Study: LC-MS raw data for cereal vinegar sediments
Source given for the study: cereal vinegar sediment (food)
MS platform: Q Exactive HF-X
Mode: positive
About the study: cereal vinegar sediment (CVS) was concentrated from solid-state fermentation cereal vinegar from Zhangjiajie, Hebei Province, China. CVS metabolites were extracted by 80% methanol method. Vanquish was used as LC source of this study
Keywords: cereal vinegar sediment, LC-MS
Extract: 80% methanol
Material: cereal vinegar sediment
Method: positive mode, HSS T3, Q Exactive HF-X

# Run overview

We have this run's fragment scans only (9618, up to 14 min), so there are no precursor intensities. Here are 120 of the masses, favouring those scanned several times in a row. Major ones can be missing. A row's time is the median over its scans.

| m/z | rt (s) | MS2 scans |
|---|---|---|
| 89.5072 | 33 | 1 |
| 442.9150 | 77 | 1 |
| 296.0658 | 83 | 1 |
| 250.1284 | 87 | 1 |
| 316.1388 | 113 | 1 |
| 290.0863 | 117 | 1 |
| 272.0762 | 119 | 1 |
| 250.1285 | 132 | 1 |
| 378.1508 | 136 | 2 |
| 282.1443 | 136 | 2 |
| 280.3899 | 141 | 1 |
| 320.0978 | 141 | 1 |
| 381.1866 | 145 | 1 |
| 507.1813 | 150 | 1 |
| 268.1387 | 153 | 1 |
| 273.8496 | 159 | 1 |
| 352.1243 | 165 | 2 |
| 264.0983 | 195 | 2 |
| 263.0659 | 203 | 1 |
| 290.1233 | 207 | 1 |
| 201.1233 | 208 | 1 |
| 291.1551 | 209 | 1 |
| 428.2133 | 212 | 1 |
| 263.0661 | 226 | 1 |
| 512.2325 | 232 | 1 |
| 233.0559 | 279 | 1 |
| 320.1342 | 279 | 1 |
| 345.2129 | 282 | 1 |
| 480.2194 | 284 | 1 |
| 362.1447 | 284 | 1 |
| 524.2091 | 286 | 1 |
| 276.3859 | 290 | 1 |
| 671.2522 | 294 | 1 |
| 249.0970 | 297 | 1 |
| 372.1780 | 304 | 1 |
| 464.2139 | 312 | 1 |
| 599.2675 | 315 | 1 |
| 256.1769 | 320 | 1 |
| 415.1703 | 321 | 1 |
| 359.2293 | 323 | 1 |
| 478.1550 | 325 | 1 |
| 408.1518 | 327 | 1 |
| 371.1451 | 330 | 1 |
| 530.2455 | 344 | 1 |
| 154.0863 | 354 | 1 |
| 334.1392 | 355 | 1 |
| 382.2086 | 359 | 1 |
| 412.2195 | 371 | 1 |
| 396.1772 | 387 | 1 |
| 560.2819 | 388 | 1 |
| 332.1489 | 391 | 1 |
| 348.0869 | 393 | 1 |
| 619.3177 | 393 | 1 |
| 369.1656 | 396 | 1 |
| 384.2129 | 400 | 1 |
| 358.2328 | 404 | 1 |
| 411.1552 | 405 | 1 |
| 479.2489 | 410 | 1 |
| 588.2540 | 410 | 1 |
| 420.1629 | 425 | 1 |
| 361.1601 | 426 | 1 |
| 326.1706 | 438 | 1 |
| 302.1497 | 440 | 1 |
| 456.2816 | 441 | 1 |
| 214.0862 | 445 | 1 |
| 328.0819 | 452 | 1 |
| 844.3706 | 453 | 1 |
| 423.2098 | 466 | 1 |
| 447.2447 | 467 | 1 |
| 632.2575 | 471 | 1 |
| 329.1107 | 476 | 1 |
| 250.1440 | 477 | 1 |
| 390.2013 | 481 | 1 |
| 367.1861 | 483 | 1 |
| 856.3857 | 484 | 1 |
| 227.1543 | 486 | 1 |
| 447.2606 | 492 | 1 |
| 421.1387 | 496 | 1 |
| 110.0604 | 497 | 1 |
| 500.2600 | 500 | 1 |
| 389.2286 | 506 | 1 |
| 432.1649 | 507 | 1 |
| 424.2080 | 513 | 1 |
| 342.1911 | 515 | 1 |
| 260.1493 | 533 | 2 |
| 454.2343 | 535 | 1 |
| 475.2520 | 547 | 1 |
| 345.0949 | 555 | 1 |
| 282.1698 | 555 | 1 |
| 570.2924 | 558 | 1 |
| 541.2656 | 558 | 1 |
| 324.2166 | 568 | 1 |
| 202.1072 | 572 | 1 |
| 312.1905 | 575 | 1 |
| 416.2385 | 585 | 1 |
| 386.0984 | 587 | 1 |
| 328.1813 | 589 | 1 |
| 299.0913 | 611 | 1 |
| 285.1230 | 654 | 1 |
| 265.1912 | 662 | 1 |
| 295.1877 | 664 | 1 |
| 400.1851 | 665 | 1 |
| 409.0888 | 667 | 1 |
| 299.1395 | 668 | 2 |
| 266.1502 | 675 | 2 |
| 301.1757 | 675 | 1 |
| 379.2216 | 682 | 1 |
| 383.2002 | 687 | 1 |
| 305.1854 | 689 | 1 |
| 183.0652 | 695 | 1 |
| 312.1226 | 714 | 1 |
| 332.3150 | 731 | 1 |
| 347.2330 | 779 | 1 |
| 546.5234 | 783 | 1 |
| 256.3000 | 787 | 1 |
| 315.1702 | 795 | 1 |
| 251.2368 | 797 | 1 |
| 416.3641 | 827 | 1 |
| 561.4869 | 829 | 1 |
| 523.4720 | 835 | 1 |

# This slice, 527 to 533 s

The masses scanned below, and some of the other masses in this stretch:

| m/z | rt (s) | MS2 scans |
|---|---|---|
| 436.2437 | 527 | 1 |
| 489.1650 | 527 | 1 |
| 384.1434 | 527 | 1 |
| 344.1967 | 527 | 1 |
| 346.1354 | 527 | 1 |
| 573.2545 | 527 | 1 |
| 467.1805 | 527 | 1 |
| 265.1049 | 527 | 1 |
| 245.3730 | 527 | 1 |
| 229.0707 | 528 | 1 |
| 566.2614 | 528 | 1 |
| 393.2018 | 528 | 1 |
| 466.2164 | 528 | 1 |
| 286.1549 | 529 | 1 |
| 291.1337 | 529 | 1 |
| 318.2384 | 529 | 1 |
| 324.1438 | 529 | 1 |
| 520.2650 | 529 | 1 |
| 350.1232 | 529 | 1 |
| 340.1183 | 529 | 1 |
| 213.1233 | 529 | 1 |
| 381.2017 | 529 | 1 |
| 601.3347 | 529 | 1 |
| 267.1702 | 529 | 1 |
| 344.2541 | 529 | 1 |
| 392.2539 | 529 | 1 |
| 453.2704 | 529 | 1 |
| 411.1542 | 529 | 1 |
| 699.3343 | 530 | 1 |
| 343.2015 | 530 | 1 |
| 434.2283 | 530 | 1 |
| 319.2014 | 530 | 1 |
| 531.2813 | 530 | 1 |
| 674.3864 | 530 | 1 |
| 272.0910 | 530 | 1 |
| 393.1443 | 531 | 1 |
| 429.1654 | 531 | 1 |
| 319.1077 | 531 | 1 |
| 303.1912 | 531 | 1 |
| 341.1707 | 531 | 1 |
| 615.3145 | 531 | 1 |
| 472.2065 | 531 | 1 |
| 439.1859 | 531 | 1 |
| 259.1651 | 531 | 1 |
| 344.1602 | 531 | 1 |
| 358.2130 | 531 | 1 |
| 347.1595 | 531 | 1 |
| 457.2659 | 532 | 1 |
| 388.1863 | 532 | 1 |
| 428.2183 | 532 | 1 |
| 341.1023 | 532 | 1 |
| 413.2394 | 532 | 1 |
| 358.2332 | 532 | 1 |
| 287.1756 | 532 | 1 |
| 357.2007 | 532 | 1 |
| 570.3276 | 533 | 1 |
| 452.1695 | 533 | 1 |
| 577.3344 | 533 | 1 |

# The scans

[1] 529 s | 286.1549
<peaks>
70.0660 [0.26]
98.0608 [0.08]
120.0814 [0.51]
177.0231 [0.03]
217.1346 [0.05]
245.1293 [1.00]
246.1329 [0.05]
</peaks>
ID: Best ion formula, uncertain: C16H20N3O2+. (p = 0.79).
Peak assignments:
  m/z 70.0660 C4H8N+
  m/z 98.0608 C5H8NO+
  m/z 120.0814 C8H10N+
  m/z 217.1346 C13H17N2O+ loss of C3H3NO
  m/z 245.1293 C14H17N2O2+ loss of C2H3N

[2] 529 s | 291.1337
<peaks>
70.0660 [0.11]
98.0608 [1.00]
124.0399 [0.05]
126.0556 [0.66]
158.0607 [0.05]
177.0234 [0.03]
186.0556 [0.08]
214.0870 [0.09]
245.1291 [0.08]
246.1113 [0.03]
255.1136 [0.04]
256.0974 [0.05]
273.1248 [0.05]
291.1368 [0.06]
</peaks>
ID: C15H19N2O4+; most likely C15H18N2O4 as [M+H]+. No structure assigned. (p = 0.94). Likely class: Carboxylic acids and derivatives.
Structure candidates for C15H18N2O4 [M+H]+, most likely first:
  O=CN1CCCC1C(=O)NC(Cc1ccccc1)C(=O)O (in silico), p=19%
  O=C(CN1CCCC1=O)NC(Cc1ccccc1)C(=O)O, p=14%
  not listed, p=67%
Peak assignments:
  m/z 70.0660 C4H8N+
  m/z 98.0608 C5H8NO+
  m/z 124.0399 C6H6NO2+
  m/z 126.0556 C6H8NO2+
  m/z 158.0607 C10H8NO+
  m/z 186.0556 C11H8NO2+
  m/z 214.0870 C13H12NO2+ loss of C2H7NO2
  m/z 245.1291 C14H17N2O2+ loss of CH2O2
  m/z 256.0974 C15H14NO3+ loss of H2O + NH3
  m/z 273.1248 C15H17N2O3+ loss of H2O
  m/z 291.1368 C15H19N2O4+ (precursor)

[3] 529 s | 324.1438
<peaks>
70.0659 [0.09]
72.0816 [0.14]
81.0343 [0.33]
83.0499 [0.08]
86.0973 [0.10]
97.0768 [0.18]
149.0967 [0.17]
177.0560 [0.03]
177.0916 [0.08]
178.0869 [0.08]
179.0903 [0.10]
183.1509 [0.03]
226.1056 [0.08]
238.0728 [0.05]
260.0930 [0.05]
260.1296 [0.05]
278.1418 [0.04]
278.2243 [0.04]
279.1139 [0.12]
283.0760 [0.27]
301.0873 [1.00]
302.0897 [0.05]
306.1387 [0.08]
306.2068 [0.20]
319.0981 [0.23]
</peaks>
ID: By mass alone: 149.0967 C10H13O+, 97.0768 C5H9N2+, 86.0973 C5H12N+, 83.0499 C5H7O+, 81.0343 C5H5O+, 72.0816 C4H10N+, 70.0659 C4H8N+. No formula scored well. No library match.

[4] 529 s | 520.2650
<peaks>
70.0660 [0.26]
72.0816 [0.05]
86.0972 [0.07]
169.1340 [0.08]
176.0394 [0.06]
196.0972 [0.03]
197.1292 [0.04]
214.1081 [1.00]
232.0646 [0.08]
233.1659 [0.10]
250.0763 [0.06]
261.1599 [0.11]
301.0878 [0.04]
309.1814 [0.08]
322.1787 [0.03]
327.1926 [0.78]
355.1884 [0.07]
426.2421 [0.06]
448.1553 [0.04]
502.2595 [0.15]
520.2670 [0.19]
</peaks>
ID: C26H38N3O8+; most likely C26H37N3O8 as [M+H]+. No structure assigned. (p = 0.82).
Peak assignments:
  m/z 70.0660 C4H8N+
  m/z 72.0816 C4H10N+
  m/z 86.0972 C5H12N+
  m/z 169.1340 C9H17N2O+
  m/z 197.1292 C10H17N2O2+
  m/z 214.1081 C10H16NO4+
  m/z 233.1659 C14H21N2O+
  m/z 309.1814 C16H25N2O4+
  m/z 327.1926 C16H27N2O5+
  m/z 355.1884 C17H27N2O6+
  m/z 426.2421 C24H32N3O4+ loss of C2H6O4
  m/z 520.2670 C26H38N3O8+ (precursor)

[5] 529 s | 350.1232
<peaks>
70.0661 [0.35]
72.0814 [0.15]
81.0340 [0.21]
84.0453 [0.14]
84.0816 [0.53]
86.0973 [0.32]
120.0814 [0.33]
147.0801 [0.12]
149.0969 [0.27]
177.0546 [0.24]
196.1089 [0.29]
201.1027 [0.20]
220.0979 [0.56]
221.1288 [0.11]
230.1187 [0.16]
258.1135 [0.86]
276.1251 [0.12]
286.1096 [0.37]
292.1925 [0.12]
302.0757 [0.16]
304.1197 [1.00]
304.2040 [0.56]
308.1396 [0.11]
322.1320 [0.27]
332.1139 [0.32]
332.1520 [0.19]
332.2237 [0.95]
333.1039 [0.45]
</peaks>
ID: Ion formula C17H20NO7+; adduct and structure open. (p = 1.00).
Peak assignments:
  m/z 70.0661 C4H8N+
  m/z 72.0814 C4H10N+
  m/z 81.0340 C5H5O+
  m/z 84.0453 C4H6NO+
  m/z 84.0816 C5H10N+
  m/z 86.0973 C5H12N+
  m/z 120.0814 C8H10N+
  m/z 147.0801 C10H11O+
  m/z 149.0969 C10H13O+
  m/z 177.0546 C10H9O3+
  m/z 220.0979 C12H14NO3+
  m/z 230.1187 C14H16NO2+
  m/z 258.1135 C15H16NO3+ loss of C2H4O4
  m/z 276.1251 C15H18NO4+ loss of C2H2O3
  m/z 286.1096 C16H16NO4+ loss of CH2O2 + H2O
  m/z 304.1197 C16H18NO5+ loss of CH2O2
  m/z 332.1139 C17H18NO6+ loss of H2O

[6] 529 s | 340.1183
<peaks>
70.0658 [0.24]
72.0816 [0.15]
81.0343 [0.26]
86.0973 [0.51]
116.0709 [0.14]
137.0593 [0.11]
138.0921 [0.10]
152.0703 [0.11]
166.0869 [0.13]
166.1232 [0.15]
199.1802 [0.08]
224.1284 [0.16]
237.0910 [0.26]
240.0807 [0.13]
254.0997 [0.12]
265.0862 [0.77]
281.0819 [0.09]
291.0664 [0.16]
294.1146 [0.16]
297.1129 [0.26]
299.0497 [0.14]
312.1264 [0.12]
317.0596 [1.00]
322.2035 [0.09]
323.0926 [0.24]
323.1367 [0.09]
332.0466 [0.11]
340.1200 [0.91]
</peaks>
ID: Best ion formula, uncertain: C19H18NO5+.

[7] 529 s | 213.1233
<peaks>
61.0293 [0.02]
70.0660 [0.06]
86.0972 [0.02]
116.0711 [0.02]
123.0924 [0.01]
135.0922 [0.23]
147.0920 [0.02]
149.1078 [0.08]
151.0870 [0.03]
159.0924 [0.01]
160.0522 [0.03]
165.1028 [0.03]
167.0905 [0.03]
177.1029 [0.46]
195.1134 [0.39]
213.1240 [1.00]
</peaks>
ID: Ion formula C10H17N2O3+; adduct and structure open. (p = 1.00). Likely class: Diazines.
Peak assignments:
  m/z 70.0660 C4H8N+
  m/z 86.0972 C5H12N+
  m/z 135.0922 C8H11N2+ loss of C2H6O3
  m/z 147.0920 C9H11N2+
  m/z 149.1078 C9H13N2+ loss of CH2O2 + H2O
  m/z 151.0870 C8H11N2O+ loss of C2H6O2
  m/z 165.1028 C9H13N2O+ loss of CH4O2
  m/z 177.1029 C10H13N2O+ loss of 2 H2O
  m/z 195.1134 C10H15N2O2+ loss of H2O
  m/z 213.1240 C10H17N2O3+ (precursor)

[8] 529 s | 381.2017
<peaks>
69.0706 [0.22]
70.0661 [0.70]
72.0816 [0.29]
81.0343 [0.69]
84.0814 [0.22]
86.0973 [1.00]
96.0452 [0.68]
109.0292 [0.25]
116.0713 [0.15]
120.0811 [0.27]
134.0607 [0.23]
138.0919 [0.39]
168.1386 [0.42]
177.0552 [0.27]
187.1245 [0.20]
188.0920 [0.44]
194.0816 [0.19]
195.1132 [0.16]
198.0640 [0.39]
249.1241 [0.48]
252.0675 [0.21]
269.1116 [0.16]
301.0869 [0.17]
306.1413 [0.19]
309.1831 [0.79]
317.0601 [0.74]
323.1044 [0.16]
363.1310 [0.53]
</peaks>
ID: By mass alone: 138.0919 C8H12NO+, 120.0811 C8H10N+, 116.0713 C5H10NO2+, 109.0292 C6H5O2+, 96.0452 C5H6NO+, 86.0973 C5H12N+, 84.0814 C5H10N+, 81.0343 C5H5O+, 72.0816 C4H10N+, 70.0661 C4H8N+, 69.0706 C5H9+. No formula scored well. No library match.

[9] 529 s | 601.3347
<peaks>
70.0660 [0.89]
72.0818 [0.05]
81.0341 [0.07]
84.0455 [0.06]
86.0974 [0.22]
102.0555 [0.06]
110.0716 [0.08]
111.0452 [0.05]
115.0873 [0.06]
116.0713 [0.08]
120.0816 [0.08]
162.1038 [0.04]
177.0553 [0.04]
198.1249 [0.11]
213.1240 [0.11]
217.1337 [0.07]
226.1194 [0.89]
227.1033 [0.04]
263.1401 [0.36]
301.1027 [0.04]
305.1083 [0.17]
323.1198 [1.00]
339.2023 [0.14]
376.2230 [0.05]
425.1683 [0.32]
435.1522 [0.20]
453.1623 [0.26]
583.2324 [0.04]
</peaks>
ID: Best ion formula, uncertain: C30H45N6O7+. (p = 0.57).
Structure candidates for C30H44N6O7 [M+H]+, most likely first:
  CCC(C)C(NC(=O)C(CCC(N)=O)NC(=O)C1CCCN1C(=O)C(N)Cc1ccccc1)C(=O)N1CCCC1C(=O)O (in silico), p=10%
  not listed, p=90%
Peak assignments:
  m/z 70.0660 C4H8N+
  m/z 72.0818 C4H10N+
  m/z 81.0341 C5H5O+
  m/z 84.0455 C4H6NO+
  m/z 86.0974 C5H12N+
  m/z 102.0555 C4H8NO2+
  m/z 110.0716 C5H8N3+
  m/z 111.0452 C6H7O2+
  m/z 115.0873 C5H11N2O+
  m/z 116.0713 C5H10NO2+
  m/z 120.0816 C8H10N+
  m/z 162.1038 C9H12N3+
  m/z 177.0553 C10H9O3+
  m/z 198.1249 C9H16N3O2+
  m/z 213.1240 C10H17N2O3+
  m/z 217.1337 C13H17N2O+
  m/z 226.1194 C10H16N3O3+
  m/z 263.1401 C14H19N2O3+
  m/z 301.1027 C24H13+
  m/z 305.1083 C22H13N2+
  m/z 323.1198 C22H15N2O+

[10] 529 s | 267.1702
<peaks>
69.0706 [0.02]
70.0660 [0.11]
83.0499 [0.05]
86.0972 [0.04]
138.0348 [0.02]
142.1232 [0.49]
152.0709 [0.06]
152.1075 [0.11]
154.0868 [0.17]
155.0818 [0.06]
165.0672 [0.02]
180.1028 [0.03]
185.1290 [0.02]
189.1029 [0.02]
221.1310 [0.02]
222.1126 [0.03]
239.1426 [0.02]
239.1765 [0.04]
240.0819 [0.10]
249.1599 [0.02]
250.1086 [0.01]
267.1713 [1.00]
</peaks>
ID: Ion formula C14H23N2O3+; adduct and structure open. (p = 0.96).
Peak assignments:
  m/z 70.0660 C4H8N+
  m/z 83.0499 C5H7O+
  m/z 86.0972 C5H12N+
  m/z 142.1232 C8H16NO+
  m/z 152.0709 C8H10NO2+
  m/z 152.1075 C9H14NO+
  m/z 154.0868 C8H12NO2+
  m/z 155.0818 C7H11N2O2+
  m/z 165.0672 C8H9N2O2+
  m/z 180.1028 C10H14NO2+ loss of C4H9NO
  m/z 185.1290 C9H17N2O2+ loss of C5H6O
  m/z 189.1029 C11H13N2O+
  m/z 222.1126 C12H16NO3+ loss of C2H7N
  m/z 239.1765 C13H23N2O2+ loss of CO
  m/z 267.1713 C14H23N2O3+ (precursor)

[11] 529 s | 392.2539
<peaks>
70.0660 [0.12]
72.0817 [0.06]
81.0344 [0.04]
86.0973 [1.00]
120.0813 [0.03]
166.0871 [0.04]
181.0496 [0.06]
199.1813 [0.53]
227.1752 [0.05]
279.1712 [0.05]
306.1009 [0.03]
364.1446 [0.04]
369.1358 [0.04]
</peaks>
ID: Tentatively Leu-Leu-Phe, CC(C)CC(N)C(=O)NC(CC(C)C)C(=O)NC(Cc1ccccc1)C(=O)O or a related isomer (C21H33N3O4, [M+H]+). (p = 0.52). Likely class: Polypeptides.
Structure candidates for C21H33N3O4 [M+H]+, most likely first:
  Leu-Leu-Phe, CC(C)CC(N)C(=O)NC(CC(C)C)C(=O)NC(Cc1ccccc1)C(=O)O, p=12%
  Ile-Leu-Phe, CCC(C)C(N)C(=O)NC(CC(C)C)C(=O)NC(Cc1ccccc1)C(=O)O, p=5%
  Leu-Ile-Phe, CCC(C)C(NC(=O)C(N)CC(C)C)C(=O)NC(Cc1ccccc1)C(=O)O, p=5%
  Ile-Ile-Phe, CCC(C)C(N)C(=O)NC(C(=O)NC(Cc1ccccc1)C(=O)O)C(C)CC, p=4%
  not listed, p=74%
Peak assignments:
  m/z 70.0660 C4H8N+
  m/z 72.0817 C4H10N+
  m/z 86.0973 C5H12N+
  m/z 166.0871 C9H12NO2+
  m/z 181.0496 C9H9O4+
  m/z 199.1813 C11H23N2O+
  m/z 279.1712 C15H23N2O3+

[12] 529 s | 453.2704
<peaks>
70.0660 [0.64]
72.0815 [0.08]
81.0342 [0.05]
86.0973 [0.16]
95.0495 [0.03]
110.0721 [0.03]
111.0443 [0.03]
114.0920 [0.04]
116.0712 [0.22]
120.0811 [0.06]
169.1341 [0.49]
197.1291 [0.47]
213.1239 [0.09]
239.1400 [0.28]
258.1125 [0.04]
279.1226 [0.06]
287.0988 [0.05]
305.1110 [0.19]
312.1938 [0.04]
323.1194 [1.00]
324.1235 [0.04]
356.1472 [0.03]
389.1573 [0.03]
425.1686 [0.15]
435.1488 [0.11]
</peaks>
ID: Best ion formula, uncertain: C22H37N4O6+. (p = 0.56).
Peak assignments:
  m/z 70.0660 C4H8N+
  m/z 72.0815 C4H10N+
  m/z 81.0342 C5H5O+
  m/z 86.0973 C5H12N+
  m/z 114.0920 C6H12NO+
  m/z 116.0712 C5H10NO2+
  m/z 120.0811 C8H10N+
  m/z 169.1341 C9H17N2O+
  m/z 197.1291 C10H17N2O2+
  m/z 213.1239 C10H17N2O3+
  m/z 239.1400 C12H19N2O3+

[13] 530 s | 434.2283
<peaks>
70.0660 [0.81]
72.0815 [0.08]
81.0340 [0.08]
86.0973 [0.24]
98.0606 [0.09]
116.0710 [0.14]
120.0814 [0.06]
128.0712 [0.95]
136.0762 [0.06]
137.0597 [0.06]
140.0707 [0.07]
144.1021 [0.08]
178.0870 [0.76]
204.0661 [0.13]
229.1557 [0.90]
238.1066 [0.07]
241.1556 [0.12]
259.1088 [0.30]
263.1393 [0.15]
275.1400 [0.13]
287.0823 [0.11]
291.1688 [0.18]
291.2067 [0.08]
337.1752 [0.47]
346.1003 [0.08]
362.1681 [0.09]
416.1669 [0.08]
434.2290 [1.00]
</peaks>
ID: C22H32N3O6+; most likely C22H31N3O6 as [M+H]+. No structure assigned. (p = 0.98).
Peak assignments:
  m/z 70.0660 C4H8N+
  m/z 72.0815 C4H10N+
  m/z 81.0340 C5H5O+
  m/z 86.0973 C5H12N+
  m/z 98.0606 C5H8NO+
  m/z 116.0710 C5H10NO2+
  m/z 120.0814 C8H10N+
  m/z 128.0712 C6H10NO2+
  m/z 136.0762 C8H10NO+
  m/z 137.0597 C8H9O2+
  m/z 140.0707 C7H10NO2+
  m/z 144.1021 C7H14NO2+
  m/z 178.0870 C10H12NO2+
  m/z 204.0661 C11H10NO3+
  m/z 229.1557 C11H21N2O3+
  m/z 241.1556 C12H21N2O3+
  m/z 259.1088 C14H15N2O3+
  m/z 263.1393 C14H19N2O3+
  m/z 275.1400 C15H19N2O3+
  m/z 434.2290 C22H32N3O6+ (precursor)

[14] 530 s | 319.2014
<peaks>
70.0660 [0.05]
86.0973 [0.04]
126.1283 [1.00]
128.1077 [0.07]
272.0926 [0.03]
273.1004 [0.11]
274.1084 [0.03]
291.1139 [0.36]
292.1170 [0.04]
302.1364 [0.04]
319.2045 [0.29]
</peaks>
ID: C18H27N2O3+; most likely C18H26N2O3 as [M+H]+. No structure assigned. (p = 0.92).
Peak assignments:
  m/z 70.0660 C4H8N+
  m/z 86.0973 C5H12N+
  m/z 126.1283 C8H16N+
  m/z 128.1077 C7H14NO+
  m/z 319.2045 C18H27N2O3+ (precursor)

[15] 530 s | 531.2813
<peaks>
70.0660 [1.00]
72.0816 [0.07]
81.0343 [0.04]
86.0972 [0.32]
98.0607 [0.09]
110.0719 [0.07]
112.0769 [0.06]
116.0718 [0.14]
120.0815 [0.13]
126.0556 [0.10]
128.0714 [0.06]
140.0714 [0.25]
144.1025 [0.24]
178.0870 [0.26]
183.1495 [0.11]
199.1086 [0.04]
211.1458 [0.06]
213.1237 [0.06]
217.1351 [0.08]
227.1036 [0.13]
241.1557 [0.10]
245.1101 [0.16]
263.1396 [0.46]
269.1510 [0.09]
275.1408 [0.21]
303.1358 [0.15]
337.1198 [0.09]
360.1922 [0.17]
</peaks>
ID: C27H39N4O7+; most likely C27H38N4O7 as [M+H]+. No structure assigned. (p = 0.99).
Peak assignments:
  m/z 70.0660 C4H8N+
  m/z 72.0816 C4H10N+
  m/z 81.0343 C5H5O+
  m/z 86.0972 C5H12N+
  m/z 98.0607 C5H8NO+
  m/z 110.0719 C5H8N3+
  m/z 112.0769 C6H10NO+
  m/z 116.0718 C5H10NO2+
  m/z 120.0815 C8H10N+
  m/z 126.0556 C6H8NO2+
  m/z 128.0714 C6H10NO2+
  m/z 140.0714 C7H10NO2+
  m/z 144.1025 C7H14NO2+
  m/z 178.0870 C10H12NO2+
  m/z 183.1495 C10H19N2O+
  m/z 199.1086 C9H15N2O3+
  m/z 211.1458 C11H19N2O2+
  m/z 213.1237 C10H17N2O3+
  m/z 217.1351 C13H17N2O+
  m/z 227.1036 C10H15N2O4+
  m/z 241.1557 C12H21N2O3+
  m/z 245.1101 C5H17N4O7+
  m/z 263.1396 C14H19N2O3+
  m/z 269.1510 C13H21N2O4+
  m/z 275.1408 C15H19N2O3+
  m/z 303.1358 C16H19N2O4+
  m/z 360.1922 C19H26N3O4+

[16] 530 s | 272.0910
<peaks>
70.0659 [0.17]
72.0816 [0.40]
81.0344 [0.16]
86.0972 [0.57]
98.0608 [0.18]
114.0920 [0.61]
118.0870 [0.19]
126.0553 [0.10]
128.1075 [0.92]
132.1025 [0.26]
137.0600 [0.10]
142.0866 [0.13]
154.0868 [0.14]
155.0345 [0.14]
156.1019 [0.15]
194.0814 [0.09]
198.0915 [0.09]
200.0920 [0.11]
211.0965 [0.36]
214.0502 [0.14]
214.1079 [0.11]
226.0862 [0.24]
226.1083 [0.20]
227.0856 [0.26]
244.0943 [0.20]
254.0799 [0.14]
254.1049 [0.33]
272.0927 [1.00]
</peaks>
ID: Ion C15H14NO4+; neutral C15H13NO4, RDBE 10; structure open.
Peak assignments:
  m/z 70.0659 C4H8N+
  m/z 81.0344 C5H5O+
  m/z 98.0608 C5H8NO+
  m/z 126.0553 C6H8NO2+
  m/z 137.0600 C8H9O2+
  m/z 155.0345 C7H7O4+
  m/z 198.0915 C13H12NO+ loss of C2H2O3
  m/z 214.0502 C12H8NO3+ loss of C3H6O
  m/z 272.0927 C15H14NO4+ (precursor)

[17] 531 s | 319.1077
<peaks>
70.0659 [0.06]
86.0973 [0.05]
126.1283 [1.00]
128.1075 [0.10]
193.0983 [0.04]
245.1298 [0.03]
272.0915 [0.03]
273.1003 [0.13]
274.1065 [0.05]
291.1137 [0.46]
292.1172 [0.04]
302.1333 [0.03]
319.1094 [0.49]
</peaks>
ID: Neutral losses: CO to 291.1137. By mass alone: 128.1075 C7H14NO+, 126.1283 C8H16N+, 86.0973 C5H12N+, 70.0659 C4H8N+. No formula scored well. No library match.

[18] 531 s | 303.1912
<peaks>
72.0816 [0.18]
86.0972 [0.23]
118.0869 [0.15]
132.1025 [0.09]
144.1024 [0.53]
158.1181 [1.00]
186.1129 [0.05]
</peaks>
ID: C14H27N2O5+; most likely C14H26N2O5 as [M+H]+. No structure assigned. (p = 0.98).
Peak assignments:
  m/z 72.0816 C4H10N+
  m/z 86.0972 C5H12N+
  m/z 118.0869 C5H12NO2+
  m/z 132.1025 C6H14NO2+
  m/z 144.1024 C7H14NO2+
  m/z 158.1181 C8H16NO2+
  m/z 186.1129 C9H16NO3+

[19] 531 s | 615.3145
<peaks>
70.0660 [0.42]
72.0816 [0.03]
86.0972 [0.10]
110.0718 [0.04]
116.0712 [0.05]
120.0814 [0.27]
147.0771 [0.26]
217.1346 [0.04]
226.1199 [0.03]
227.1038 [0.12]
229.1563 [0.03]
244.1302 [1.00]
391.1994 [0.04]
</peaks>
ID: C30H43N6O8+; most likely C30H42N6O8 as [M+H]+. No structure assigned. (p = 0.95). Likely class: Polypeptides.
Structure candidates for C30H42N6O8 [M+H]+, most likely first:
  CCC(C)C(NC(=O)C1CCC(=O)N1)C(=O)NC(Cc1ccccc1)C(=O)N1CCCC1C(=O)NC(CCC(N)=O)C(=O)O (in silico), p=14%
  not listed, p=86%
Peak assignments:
  m/z 70.0660 C4H8N+
  m/z 86.0972 C5H12N+
  m/z 116.0712 C5H10NO2+
  m/z 120.0814 C8H10N+
  m/z 147.0771 C5H11N2O3+
  m/z 227.1038 C10H15N2O4+
  m/z 244.1302 C10H18N3O4+

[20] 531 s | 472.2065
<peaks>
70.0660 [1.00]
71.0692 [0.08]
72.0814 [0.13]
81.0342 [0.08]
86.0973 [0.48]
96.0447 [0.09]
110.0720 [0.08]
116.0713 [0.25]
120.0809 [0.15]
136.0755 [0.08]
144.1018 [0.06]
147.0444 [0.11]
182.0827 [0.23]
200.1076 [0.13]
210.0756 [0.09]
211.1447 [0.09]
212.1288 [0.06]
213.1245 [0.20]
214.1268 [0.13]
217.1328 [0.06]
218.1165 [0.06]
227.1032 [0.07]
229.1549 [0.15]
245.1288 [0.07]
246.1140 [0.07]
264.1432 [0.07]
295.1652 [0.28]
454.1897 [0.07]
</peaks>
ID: By mass alone: 120.0809 C8H10N+, 116.0713 C5H10NO2+, 110.0720 C5H8N3+, 96.0447 C5H6NO+, 86.0973 C5H12N+, 81.0342 C5H5O+, 72.0814 C4H10N+, 70.0660 C4H8N+. No formula scored well. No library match.

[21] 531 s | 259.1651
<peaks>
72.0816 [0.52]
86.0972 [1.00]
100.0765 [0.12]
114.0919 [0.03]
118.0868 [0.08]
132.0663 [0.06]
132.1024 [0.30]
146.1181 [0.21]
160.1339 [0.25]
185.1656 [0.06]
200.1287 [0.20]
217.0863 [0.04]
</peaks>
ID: C12H23N2O4+; most likely C12H22N2O4 as [M+H]+. No structure assigned. (p = 0.99). Likely class: Carboxylic acids and derivatives.
Peak assignments:
  m/z 72.0816 C4H10N+
  m/z 86.0972 C5H12N+
  m/z 100.0765 C5H10NO+
  m/z 118.0868 C5H12NO2+
  m/z 132.0663 C5H10NO3+
  m/z 132.1024 C6H14NO2+
  m/z 146.1181 C7H16NO2+
  m/z 160.1339 C8H18NO2+ loss of C4H5NO2
  m/z 185.1656 C10H21N2O+ loss of C2H2O3
  m/z 200.1287 C10H18NO3+ loss of C2H5NO

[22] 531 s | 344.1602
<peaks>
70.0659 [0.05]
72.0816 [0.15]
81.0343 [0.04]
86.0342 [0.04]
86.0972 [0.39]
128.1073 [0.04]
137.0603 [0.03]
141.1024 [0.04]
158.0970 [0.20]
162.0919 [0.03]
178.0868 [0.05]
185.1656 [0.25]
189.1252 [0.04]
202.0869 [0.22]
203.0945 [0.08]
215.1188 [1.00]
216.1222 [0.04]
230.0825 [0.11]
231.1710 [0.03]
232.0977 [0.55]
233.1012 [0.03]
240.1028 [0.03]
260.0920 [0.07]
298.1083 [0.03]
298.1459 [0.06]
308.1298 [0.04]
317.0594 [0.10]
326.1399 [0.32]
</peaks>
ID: Neutral losses: C5H7NO3 to 215.1188. Formula candidates: C18H22N3O4+ 0.77. If right, neutral C18H21N3O4, [M+H]+. If C18H22N3O4+: fragments: 260.0920 C14H14NO4+, 232.0977 C13H14NO3+, 230.0825 C13H12NO3+, 215.1188 C13H15N2O+, 202.0869 C12H12NO2+, 178.0868 C10H12NO2+, 158.0970 C11H12N+, 86.0972 C5H12N+, 72.0816 C4H10N+, 70.0659 C4H8N+. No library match.

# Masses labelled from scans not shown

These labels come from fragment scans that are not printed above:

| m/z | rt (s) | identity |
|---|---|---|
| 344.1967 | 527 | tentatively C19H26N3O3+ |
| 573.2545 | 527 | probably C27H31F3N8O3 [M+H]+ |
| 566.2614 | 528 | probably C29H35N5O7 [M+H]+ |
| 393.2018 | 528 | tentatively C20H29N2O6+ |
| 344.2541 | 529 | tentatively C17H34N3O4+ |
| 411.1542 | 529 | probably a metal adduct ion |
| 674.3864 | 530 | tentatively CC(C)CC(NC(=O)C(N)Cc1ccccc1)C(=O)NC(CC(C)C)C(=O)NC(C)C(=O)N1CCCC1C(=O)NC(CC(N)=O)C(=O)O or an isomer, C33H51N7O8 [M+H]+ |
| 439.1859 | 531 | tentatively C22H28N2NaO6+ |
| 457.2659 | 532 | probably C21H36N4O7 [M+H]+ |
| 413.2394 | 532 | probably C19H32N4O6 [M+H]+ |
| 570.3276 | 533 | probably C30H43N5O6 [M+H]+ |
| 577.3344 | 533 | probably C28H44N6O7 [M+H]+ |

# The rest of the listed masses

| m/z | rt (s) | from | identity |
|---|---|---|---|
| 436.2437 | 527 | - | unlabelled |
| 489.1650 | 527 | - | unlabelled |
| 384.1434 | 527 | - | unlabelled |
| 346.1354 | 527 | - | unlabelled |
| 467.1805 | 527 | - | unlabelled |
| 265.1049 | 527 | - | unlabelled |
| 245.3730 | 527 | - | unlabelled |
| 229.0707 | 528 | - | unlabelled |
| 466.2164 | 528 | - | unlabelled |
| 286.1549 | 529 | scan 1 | tentatively C16H20N3O2+ |
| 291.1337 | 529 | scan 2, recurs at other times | probably C15H18N2O4 [M+H]+ (perhaps background, or a peak's tail) |
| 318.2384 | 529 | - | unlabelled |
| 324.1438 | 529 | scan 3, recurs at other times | unlabelled (perhaps background, or a peak's tail) |
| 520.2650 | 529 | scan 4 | probably C26H37N3O8 [M+H]+ |
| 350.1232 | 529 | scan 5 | C17H20NO7+ |
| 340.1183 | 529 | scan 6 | tentatively C19H18NO5+ |
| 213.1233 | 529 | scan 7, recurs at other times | C10H17N2O3+ (perhaps background, or a peak's tail) |
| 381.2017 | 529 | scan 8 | unlabelled |
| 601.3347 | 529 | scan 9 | tentatively C30H45N6O7+ |
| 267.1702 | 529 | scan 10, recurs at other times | C14H23N2O3+ (perhaps background, or a peak's tail) |
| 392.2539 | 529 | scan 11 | tentatively Leu-Leu-Phe or an isomer, C21H33N3O4 [M+H]+ |
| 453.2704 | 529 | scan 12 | tentatively C22H37N4O6+ |
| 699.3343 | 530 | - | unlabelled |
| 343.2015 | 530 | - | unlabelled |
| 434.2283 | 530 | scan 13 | probably C22H31N3O6 [M+H]+ |
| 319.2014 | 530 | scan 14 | probably C18H26N2O3 [M+H]+ |
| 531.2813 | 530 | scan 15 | probably C27H38N4O7 [M+H]+ |
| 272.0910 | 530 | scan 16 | C15H14NO4+ |
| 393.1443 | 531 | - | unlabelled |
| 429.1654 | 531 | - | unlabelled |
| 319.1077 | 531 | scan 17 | unlabelled |
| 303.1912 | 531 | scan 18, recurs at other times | probably C14H26N2O5 [M+H]+ (perhaps background, or a peak's tail) |
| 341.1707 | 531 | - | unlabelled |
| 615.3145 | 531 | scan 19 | probably C30H42N6O8 [M+H]+ |
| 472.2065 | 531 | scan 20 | unlabelled |
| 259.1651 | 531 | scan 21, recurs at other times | probably C12H22N2O4 [M+H]+ (perhaps background, or a peak's tail) |
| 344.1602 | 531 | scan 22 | unlabelled |
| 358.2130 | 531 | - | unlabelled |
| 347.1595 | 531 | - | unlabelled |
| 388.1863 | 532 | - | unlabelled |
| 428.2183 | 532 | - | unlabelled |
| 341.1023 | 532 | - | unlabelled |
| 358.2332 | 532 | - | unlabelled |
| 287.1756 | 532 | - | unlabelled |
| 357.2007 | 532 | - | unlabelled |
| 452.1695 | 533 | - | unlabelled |